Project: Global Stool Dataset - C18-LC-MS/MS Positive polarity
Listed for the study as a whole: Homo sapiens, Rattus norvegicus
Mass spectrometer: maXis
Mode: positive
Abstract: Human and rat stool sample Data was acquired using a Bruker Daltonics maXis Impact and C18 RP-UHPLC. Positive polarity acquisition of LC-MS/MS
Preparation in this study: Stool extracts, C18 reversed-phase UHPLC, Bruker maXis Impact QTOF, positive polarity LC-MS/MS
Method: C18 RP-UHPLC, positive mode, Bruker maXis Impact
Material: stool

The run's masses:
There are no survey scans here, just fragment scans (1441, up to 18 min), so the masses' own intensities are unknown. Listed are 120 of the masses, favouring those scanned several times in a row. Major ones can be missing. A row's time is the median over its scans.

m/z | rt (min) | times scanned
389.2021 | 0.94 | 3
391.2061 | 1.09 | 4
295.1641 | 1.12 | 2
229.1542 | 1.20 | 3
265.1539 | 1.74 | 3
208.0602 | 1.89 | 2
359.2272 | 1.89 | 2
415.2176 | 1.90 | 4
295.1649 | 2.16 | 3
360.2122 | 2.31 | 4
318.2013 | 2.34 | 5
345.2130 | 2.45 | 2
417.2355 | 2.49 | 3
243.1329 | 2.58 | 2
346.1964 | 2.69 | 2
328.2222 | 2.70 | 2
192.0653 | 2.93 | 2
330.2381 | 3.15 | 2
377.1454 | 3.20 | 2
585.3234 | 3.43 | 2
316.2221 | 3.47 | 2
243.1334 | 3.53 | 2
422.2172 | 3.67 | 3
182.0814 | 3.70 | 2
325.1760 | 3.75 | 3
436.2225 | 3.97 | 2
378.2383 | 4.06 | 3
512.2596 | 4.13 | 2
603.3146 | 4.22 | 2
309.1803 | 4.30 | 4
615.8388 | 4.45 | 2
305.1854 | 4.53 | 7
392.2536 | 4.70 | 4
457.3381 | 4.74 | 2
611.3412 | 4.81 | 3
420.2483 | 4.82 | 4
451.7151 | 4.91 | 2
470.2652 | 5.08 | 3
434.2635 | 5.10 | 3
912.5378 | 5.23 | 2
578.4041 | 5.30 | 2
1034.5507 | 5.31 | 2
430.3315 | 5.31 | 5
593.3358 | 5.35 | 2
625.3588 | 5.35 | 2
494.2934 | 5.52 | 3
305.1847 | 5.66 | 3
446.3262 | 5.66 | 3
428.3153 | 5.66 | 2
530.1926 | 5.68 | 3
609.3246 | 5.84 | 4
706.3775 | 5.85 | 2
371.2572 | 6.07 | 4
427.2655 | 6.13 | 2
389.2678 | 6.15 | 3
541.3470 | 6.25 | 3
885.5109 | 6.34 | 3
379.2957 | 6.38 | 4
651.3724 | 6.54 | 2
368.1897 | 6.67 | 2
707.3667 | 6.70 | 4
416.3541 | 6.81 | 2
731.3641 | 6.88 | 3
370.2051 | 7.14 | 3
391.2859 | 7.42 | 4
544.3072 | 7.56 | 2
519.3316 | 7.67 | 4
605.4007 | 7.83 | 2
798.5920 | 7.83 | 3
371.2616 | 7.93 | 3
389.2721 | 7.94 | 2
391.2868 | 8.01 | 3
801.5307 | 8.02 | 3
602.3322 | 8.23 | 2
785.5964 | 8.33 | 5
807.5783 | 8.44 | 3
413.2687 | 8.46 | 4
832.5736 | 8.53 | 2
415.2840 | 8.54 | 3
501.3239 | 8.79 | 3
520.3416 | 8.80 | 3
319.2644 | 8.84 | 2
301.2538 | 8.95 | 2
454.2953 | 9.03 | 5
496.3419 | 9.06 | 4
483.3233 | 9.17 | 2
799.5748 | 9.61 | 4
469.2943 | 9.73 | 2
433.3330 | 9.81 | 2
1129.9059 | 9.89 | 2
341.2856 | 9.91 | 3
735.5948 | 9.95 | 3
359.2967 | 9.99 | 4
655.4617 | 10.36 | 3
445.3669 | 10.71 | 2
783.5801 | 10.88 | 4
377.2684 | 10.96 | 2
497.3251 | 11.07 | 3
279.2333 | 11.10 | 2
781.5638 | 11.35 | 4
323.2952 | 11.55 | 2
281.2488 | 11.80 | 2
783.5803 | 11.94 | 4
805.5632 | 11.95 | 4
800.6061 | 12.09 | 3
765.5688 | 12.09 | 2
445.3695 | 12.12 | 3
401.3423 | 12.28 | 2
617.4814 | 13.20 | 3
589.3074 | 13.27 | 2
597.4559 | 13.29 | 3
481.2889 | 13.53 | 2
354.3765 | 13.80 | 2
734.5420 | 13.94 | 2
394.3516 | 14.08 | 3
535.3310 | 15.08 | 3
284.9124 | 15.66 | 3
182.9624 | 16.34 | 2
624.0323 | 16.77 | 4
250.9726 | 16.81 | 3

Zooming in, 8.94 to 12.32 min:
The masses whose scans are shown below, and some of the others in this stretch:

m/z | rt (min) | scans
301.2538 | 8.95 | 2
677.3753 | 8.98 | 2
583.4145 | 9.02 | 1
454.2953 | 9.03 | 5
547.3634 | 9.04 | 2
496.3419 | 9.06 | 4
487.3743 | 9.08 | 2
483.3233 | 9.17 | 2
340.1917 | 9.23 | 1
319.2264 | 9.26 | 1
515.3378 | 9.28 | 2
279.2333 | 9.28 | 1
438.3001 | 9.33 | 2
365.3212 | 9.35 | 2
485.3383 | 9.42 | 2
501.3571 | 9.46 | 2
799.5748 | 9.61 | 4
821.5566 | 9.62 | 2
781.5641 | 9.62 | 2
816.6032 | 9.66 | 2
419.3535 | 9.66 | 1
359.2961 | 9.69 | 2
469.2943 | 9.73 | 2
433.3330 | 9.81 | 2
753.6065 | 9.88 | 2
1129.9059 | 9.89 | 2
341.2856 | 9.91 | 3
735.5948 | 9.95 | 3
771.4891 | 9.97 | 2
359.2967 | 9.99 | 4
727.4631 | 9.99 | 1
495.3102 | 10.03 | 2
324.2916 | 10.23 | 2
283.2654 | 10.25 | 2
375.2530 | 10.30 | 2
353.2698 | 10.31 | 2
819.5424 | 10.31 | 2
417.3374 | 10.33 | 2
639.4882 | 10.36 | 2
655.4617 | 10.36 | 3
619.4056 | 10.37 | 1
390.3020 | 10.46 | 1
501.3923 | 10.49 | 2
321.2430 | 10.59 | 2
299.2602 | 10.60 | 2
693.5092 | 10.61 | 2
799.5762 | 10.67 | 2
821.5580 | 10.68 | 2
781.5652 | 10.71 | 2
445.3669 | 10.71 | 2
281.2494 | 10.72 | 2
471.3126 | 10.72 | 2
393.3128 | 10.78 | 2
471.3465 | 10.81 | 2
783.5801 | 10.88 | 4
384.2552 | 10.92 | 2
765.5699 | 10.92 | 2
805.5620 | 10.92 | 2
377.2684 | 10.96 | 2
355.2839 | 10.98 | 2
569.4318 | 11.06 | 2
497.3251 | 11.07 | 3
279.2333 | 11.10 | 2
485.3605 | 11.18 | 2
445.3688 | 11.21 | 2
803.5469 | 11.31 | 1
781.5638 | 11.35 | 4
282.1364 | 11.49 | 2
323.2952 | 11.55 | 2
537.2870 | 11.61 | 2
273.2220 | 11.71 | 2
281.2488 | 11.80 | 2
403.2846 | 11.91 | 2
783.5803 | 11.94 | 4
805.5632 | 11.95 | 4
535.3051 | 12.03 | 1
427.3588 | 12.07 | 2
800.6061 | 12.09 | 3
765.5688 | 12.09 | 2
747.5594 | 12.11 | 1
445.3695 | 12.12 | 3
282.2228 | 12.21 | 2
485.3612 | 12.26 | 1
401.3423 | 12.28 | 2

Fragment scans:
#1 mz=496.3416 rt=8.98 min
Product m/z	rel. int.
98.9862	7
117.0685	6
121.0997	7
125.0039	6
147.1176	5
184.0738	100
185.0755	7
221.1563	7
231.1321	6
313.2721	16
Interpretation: Composition C24H51NO7P+; not identified further. Class: Glycerophospholipids.

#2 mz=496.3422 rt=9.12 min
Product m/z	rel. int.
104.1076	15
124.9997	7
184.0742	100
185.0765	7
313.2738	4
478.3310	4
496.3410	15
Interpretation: lysophosphatidylcholine; LPC 16:0; C24H50NO7P; [M+H]+.

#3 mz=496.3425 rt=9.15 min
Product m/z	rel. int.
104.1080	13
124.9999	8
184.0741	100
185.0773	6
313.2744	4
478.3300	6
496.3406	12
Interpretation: lysophosphatidylcholine; LPC 16:0; C24H50NO7P; [M+H]+.

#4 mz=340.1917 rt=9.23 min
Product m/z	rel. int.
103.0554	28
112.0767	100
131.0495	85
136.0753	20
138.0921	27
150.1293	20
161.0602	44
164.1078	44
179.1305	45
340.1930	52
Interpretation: Composition C21H26NO3+; not identified further. Class: Benzodioxoles.

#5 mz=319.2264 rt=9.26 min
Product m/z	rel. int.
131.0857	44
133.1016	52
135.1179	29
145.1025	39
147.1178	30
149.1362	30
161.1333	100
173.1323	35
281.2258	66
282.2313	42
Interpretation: By mass alone: 161.1333 C12H17+, 135.1179 C10H15+. Formula: undetermined. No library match.

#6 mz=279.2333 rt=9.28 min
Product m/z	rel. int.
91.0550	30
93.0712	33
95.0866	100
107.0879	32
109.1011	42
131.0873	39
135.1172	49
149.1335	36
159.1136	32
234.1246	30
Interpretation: Composition C18H31O2+; not identified further.

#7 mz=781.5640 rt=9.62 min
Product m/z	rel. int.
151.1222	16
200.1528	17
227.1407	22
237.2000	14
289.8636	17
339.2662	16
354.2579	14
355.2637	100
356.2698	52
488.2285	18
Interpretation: Tentative composition C48H77O8+. This scan alone may not settle the call.

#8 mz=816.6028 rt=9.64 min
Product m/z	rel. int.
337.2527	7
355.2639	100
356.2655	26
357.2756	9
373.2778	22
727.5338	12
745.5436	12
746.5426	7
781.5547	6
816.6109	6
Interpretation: Tentative composition C48H82NO9+.

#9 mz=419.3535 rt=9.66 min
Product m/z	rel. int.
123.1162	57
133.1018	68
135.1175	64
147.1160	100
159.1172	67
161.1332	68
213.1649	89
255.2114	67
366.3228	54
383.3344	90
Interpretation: Composition C27H47O3+; not identified further. Class: Steroids and steroid derivatives.

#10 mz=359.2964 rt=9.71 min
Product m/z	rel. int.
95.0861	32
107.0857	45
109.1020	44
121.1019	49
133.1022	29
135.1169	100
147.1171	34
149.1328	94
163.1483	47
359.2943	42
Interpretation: Composition C24H39O2+; not identified further.

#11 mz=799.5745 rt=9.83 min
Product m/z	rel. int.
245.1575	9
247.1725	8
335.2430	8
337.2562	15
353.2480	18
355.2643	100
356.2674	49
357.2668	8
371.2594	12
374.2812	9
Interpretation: Tentative composition C48H79O9+. This scan alone may not settle the call.
Candidates for C48H78O9 [M+H]+, with the chance of each:
- CC(CCC(=O)OC1CCC2(C)C(C1)CC(O)C1C2CC(O)C2(C)C(C(C)CCC(=O)O)CCC12)C1CCC2C3C(O)CC4CC(O)CCC4(C)C3CC(O)C12C, p=0.24
- CC(CCC(=O)OC(=O)CCC(C)C1CCC2C3C(O)CC4CC(O)CCC4(C)C3CC(O)C12C)C1CCC2C3C(O)CC4CC(O)CCC4(C)C3CC(O)C12C, p=0.20
- none of these, p=0.56

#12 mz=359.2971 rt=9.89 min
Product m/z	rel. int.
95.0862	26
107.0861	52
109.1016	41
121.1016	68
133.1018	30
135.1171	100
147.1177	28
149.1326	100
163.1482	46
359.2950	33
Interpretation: Composition C24H39O2+; not identified further. Class: Steroids and steroid derivatives. May be an in-source fragment.

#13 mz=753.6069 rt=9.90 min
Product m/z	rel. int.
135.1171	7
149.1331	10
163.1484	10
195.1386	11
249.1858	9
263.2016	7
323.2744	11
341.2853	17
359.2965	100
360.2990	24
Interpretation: Composition C48H81O6+; not identified further. Class: Steroids and steroid derivatives.

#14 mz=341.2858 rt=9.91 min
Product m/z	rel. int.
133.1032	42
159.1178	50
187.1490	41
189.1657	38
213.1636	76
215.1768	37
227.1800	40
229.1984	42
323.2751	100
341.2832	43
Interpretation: Composition C24H37O+; not identified further. Class: Steroids and steroid derivatives.

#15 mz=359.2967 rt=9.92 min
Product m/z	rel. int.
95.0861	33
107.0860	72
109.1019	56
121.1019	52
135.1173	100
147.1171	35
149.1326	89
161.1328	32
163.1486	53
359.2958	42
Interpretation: Composition C24H39O2+; not identified further. Class: Steroids and steroid derivatives. May be an in-source fragment.

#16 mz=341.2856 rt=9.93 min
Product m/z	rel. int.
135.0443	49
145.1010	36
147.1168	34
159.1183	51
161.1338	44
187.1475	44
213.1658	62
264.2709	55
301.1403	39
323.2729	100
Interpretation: Composition C24H37O+; not identified further. Class: Steroids and steroid derivatives.

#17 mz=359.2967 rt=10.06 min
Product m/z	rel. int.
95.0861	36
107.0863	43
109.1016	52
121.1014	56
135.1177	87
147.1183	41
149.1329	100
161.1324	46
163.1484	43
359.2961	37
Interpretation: Composition C24H39O2+; not identified further. Class: Steroids and steroid derivatives.

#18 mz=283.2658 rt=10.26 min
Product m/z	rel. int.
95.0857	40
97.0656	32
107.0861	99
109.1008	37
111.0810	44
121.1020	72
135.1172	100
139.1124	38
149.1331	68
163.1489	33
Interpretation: Tentative composition C18H35O2+. This ion alone may not settle the call.

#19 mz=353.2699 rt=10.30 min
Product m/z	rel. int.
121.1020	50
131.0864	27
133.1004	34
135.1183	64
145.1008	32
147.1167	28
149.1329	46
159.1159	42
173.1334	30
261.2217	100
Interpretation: C21H37O4+; most likely C21H36O4 as [M+H]+. No structure assigned.

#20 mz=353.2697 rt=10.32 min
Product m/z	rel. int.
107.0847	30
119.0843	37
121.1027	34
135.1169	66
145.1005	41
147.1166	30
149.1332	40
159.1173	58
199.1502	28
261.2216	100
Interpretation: Tentative composition C21H37O4+.

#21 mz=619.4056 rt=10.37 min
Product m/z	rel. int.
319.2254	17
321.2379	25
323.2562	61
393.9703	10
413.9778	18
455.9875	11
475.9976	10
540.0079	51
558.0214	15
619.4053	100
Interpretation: Tentative composition C39H55O6+. The call may need more than this one scan.

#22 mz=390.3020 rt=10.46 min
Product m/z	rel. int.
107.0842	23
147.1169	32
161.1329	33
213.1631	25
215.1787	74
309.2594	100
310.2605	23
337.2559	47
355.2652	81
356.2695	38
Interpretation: Composition C24H40NO3+; not identified further. Class: Steroids and steroid derivatives.

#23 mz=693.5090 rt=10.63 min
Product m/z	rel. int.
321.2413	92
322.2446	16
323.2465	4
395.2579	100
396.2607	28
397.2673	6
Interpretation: Tentative composition C42H70NaO6+.

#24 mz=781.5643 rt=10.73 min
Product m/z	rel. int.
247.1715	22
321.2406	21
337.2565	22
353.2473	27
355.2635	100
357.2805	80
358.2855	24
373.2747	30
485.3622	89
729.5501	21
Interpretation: Tentative composition C48H77O8+.
Candidates for C48H76O8 [M+H]+, with the chance of each:
- CC(CCC(=O)O)C1CCC2C3C(O)CC4CC(OC5=C6CC7C8C(O)CC9CC(O)CCC9(C)C8CC(O)C7(C)C6C(C)CC5)CCC4(C)C3CC(O)C12C, p=0.07
- CC1CCC(=O)OC2CC3CC(O)CCC3(C)C3CC(O)C4(C)C(CCC4C23)C(C)CCC(=O)OC2CC3CC(O)CCC3(C)C3CC(O)C4(C)C1CCC4C23, p=0.06
- none of these, p=0.87

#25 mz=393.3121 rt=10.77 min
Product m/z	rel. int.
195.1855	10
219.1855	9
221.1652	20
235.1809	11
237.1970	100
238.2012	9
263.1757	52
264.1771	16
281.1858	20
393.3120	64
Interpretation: Composition C23H41N2O3+; not identified further.

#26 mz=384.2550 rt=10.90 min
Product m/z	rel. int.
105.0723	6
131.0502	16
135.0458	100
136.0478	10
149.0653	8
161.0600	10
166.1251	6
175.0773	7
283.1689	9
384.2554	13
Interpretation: Composition C24H34NO3+; not identified further. Class: Benzodioxoles.

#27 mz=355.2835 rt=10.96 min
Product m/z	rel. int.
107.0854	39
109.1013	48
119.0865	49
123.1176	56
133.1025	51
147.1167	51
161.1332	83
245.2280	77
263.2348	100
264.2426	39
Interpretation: C21H39O4+; most likely C21H38O4 as [M+H]+. No structure assigned. Class: Fatty Acyls.

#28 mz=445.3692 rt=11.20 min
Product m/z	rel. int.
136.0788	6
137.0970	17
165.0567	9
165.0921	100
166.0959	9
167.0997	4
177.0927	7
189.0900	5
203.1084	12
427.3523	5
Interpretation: Composition C29H49O3+; not identified further.
Candidates for C29H48O3 [M+H]+, with the chance of each:
- Cc1c(C)c2c(c(C)c1O)CC(=O)C(C)(CCCC(C)CCCC(C)CCCC(C)C)O2, p=0.21
- Cc1c(C)c2c(c(C)c1O)CCC(C=O)(CCCC(C)CCCC(C)CCCC(C)C)O2 (in silico), p=0.03
- none of these, p=0.76

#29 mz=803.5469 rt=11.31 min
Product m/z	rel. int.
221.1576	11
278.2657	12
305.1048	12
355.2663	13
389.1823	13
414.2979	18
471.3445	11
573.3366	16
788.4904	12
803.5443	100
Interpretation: Composition C48H76NaO8+; not identified further. This ion alone may not settle the call.

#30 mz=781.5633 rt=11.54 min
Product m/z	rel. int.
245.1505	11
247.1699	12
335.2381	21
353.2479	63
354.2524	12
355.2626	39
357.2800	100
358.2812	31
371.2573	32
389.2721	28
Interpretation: Composition C48H77O8+; not identified further.
Candidates for C48H76O8 [M+H]+, with the chance of each:
- CC(CCC(=O)O)C1CCC2C3C(O)CC4CC(OC(=O)CCC(C)C5CCC6C7C(O)CC8CC(O)CCC8(C)C7CC(=O)C56C)CCC4(C)C3CCC12C, p=0.09
- CC(CCC(=O)OC1CCC2(C)C(C1)CC(O)C1C2CCC2(C)C(C(C)CCC(=O)O)CCC12)C1CCC2C3C(=O)C(O)C4CC(O)CCC4(C)C3CCC12C (in silico), p=0.07
- none of these, p=0.84

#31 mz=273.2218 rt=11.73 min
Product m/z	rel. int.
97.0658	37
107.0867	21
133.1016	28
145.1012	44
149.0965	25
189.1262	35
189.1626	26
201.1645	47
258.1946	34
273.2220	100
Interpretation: Composition C19H29O+; not identified further.

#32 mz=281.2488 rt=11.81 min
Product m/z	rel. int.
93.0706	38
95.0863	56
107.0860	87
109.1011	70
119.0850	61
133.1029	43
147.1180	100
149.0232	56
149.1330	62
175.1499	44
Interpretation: Tentative composition C18H33O2+.

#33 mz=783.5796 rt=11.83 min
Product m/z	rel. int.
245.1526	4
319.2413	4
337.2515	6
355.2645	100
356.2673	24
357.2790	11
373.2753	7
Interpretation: [M+H]+ of C48H78O8; a weak lead is CC(CCC(=O)O)C1CCC2C3C(O)CC4CC(OC(=O)CCC(C)C5CCC6C7C(O)CC8CC(O)CCC8(C)C7CC(O)C56C)CCC4(C)C3CCC12C or something close to it.
Candidates for C48H78O8 [M+H]+, with the chance of each:
- CC(CCC(=O)O)C1CCC2C3C(O)CC4CC(OC(=O)CCC(C)C5CCC6C7C(O)CC8CC(O)CCC8(C)C7CC(O)C56C)CCC4(C)C3CCC12C, p=0.30
- CC(CCC(=O)OC1CCC2(C)C(C1)CC(O)C1C2CC(O)C2(C)C(C(C)CCC(=O)O)CCC12)C1CCC2C3CCC4CC(O)CCC4(C)C3CC(O)C12C, p=0.12
- CC(CCC(=O)OC1CCC2(C)C(C1)CC(O)C1C2CC(O)C2(C)C(C(C)CCC(=O)O)CCC12)C1CCC2C3C(O)CC4CC(O)CCC4(C)C3CCC12C, p=0.07
- none of these, p=0.51

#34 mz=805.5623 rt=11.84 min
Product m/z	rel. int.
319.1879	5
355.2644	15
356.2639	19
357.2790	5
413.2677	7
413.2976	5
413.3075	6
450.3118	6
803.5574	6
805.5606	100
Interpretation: Comes out with scan 33, and together they fit one molecule, C48H78O8, as [M+H]+ there and [M+Na]+ here. The ion is then C48H78NaO8+.

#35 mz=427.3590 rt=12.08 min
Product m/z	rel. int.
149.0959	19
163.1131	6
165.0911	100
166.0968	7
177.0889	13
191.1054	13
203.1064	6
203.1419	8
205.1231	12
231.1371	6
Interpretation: Composition C29H47O2+; not identified further.
Candidates for C29H46O2 [M+H]+, with the chance of each:
- CC(C)=CCCC(C)=CCCC(C)CCCC1(C)CCc2c(C)c(O)c(C)c(C)c2O1, p=0.48
- none of these, p=0.52

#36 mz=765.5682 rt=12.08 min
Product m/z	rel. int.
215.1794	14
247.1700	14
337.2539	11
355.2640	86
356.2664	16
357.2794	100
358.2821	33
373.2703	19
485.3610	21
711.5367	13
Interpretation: Composition C48H77O7+; not identified further.
Candidates, with the chance of each:
- CC(CCC(=O)O)C1CCC2C3C(O)CC4CC(OC(=O)CCC(C)C5CCC6C7C(O)CC8CC(O)CCC8(C)C7CC(O)C56C)CCC4(C)C3CCC12C as [M+H-H2O]+, p=0.14
- CC(CCC(=O)OC1CCC2(C)C(C1)CC(O)C1C2CCC2(C)C(C(C)CCC(=O)O)CCC12)C1CCC2C3C(O)CC4CC(=O)CCC4(C)C3CCC12C as [M+H]+ (in silico), p=0.08
- CC(CCC(=O)OC1CCC2(C)C(C1)CC(O)C1C2CC(O)C2(C)C(C(C)CCC(=O)O)CCC12)C1CCC2C3C(O)CC4CC(O)CCC4(C)C3CCC12C as [M+H-H2O]+, p=0.06
- none of these, p=0.72

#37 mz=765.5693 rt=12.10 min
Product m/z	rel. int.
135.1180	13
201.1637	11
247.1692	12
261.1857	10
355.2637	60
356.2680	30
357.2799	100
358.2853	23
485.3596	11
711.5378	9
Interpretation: Composition C48H77O7+; not identified further.
Candidates, with the chance of each:
- CC(CCC(=O)O)C1CCC2C3C(O)CC4CC(OC(=O)CCC(C)C5CCC6C7C(O)CC8CC(O)CCC8(C)C7CC(O)C56C)CCC4(C)C3CCC12C as [M+H-H2O]+, p=0.14
- CC(CCC(=O)OC1CCC2(C)C(C1)CC(O)C1C2CCC2(C)C(C(C)CCC(=O)O)CCC12)C1CCC2C3C(O)CC4CC(=O)CCC4(C)C3CCC12C as [M+H]+ (in silico), p=0.08
- CC(CCC(=O)OC1CCC2(C)C(C1)CC(O)C1C2CC(O)C2(C)C(C(C)CCC(=O)O)CCC12)C1CCC2C3C(O)CC4CC(O)CCC4(C)C3CCC12C as [M+H-H2O]+, p=0.06
- none of these, p=0.72

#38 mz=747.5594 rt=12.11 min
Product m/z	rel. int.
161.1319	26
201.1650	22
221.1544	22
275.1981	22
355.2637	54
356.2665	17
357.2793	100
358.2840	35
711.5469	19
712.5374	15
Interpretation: Tentative composition C48H75O6+. This ion alone may not settle the call.

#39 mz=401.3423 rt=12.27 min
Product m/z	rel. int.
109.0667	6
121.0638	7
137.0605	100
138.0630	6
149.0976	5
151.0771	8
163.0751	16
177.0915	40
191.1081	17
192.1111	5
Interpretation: Composition C27H45O2+; not identified further. Class: Prenol lipids.

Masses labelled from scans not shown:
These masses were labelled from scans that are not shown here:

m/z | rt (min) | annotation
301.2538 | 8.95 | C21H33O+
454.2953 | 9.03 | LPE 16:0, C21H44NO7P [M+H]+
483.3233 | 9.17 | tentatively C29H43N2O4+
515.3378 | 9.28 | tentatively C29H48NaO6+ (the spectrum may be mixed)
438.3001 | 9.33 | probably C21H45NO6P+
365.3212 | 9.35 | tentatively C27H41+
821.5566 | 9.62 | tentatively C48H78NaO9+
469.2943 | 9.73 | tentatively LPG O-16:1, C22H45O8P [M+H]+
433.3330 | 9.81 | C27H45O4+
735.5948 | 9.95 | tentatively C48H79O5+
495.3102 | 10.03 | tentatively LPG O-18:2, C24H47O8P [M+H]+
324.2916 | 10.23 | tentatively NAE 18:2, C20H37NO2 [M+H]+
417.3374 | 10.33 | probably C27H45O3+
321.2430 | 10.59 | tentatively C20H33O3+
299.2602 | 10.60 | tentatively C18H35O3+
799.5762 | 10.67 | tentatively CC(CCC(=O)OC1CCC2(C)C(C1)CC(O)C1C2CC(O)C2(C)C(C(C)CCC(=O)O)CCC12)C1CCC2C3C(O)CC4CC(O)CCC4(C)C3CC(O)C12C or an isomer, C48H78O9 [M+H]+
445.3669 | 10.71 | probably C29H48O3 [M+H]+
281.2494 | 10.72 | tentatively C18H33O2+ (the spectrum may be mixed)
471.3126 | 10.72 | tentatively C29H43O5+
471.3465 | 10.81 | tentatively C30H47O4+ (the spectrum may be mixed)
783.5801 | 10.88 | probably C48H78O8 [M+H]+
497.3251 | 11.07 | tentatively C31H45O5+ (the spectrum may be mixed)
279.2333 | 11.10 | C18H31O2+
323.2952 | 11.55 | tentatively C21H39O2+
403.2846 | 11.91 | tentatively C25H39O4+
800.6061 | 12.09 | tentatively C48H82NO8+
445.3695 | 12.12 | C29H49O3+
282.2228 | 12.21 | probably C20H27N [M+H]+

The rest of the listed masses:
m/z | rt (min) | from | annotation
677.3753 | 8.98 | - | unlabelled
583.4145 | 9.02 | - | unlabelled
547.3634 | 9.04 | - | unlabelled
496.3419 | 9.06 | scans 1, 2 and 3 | LPC 16:0, C24H50NO7P [M+H]+
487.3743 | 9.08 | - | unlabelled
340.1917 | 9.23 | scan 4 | C21H26NO3+
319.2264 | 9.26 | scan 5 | unlabelled
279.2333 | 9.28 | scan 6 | C18H31O2+
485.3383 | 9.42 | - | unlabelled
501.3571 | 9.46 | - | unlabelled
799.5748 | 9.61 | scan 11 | tentatively C48H79O9+
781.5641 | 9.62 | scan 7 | tentatively C48H77O8+
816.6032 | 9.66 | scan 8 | tentatively C48H82NO9+
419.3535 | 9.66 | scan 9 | C27H47O3+
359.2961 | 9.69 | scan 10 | C24H39O2+
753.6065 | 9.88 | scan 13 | C48H81O6+
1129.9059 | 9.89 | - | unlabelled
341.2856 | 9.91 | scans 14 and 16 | C24H37O+
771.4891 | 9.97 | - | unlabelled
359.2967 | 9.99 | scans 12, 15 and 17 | C24H39O2+
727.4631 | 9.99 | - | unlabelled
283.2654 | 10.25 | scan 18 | tentatively C18H35O2+
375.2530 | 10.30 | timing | probably [M+Na]+ of the molecule that gives 353.2698 (C21H36O4)
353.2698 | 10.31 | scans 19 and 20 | probably C21H36O4 [M+H]+
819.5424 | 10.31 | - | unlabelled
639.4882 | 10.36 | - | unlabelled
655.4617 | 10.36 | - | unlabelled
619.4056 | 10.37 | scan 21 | tentatively C39H55O6+
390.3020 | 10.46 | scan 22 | C24H40NO3+
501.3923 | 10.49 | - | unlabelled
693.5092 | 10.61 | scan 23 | tentatively C42H70NaO6+
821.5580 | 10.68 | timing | probably [M+Na]+ of the molecule that gives 799.5762 (C48H78O9)
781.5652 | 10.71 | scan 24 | tentatively C48H77O8+
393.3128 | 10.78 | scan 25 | C23H41N2O3+
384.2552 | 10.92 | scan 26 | C24H34NO3+
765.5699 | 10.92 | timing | probably [M+H-H2O]+ of the molecule that gives 783.5801 (C48H78O8)
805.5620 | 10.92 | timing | probably [M+Na]+ of the molecule that gives 783.5801 (C48H78O8)
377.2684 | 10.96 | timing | probably [M+Na]+ of the molecule that gives 355.2839 (C21H38O4)
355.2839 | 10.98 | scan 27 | probably C21H38O4 [M+H]+
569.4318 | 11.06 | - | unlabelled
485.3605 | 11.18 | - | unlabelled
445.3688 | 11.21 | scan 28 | C29H49O3+
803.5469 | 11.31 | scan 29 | probably C48H76NaO8+
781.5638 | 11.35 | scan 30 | C48H77O8+
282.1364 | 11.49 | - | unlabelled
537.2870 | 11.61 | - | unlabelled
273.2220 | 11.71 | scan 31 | C19H29O+
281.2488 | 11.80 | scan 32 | tentatively C18H33O2+
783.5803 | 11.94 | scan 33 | tentatively CC(CCC(=O)O)C1CCC2C3C(O)CC4CC(OC(=O)CCC(C)C5CCC6C7C(O)CC8CC(O)CCC8(C)C7CC(O)C56C)CCC4(C)C3CCC12C or an isomer, C48H78O8 [M+H]+
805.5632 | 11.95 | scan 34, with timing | probably [M+Na]+ of the molecule that gives 783.5803 (C48H78O8)
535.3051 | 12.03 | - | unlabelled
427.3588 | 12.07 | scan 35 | C29H47O2+
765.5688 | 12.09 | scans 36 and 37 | C48H77O7+
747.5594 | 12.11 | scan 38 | tentatively C48H75O6+
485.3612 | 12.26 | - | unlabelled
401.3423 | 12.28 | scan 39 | C27H45O2+

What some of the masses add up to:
- At 10.31 min, 2 masses probably come from one molecule, C21H36O4: 353.2698 [M+H]+ and 375.2530 [M+Na]+.
- At 10.67 min, 2 masses probably come from one molecule, tentatively CC(CCC(=O)OC1CCC2(C)C(C1)CC(O)C1C2CC(O)C2(C)C(C(C)CCC(=O)O)CCC12)C1CCC2C3C(O)CC4CC(O)CCC4(C)C3CC(O)C12C or an isomer (C48H78O9): 799.5762 [M+H]+ and 821.5580 [M+Na]+.
- At 10.88 min, 3 masses probably come from one molecule, C48H78O8: 783.5801 [M+H]+, 805.5620 [M+Na]+ and 765.5699 [M+H-H2O]+.
- At 10.98 min, 2 masses probably come from one molecule, C21H38O4: 355.2839 [M+H]+ and 377.2684 [M+Na]+.
- At 11.94 min, 2 masses probably come from one molecule, tentatively CC(CCC(=O)O)C1CCC2C3C(O)CC4CC(OC(=O)CCC(C)C5CCC6C7C(O)CC8CC(O)CCC8(C)C7CC(O)C56C)CCC4(C)C3CCC12C or an isomer (C48H78O8): 783.5803 [M+H]+ and 805.5632 [M+Na]+.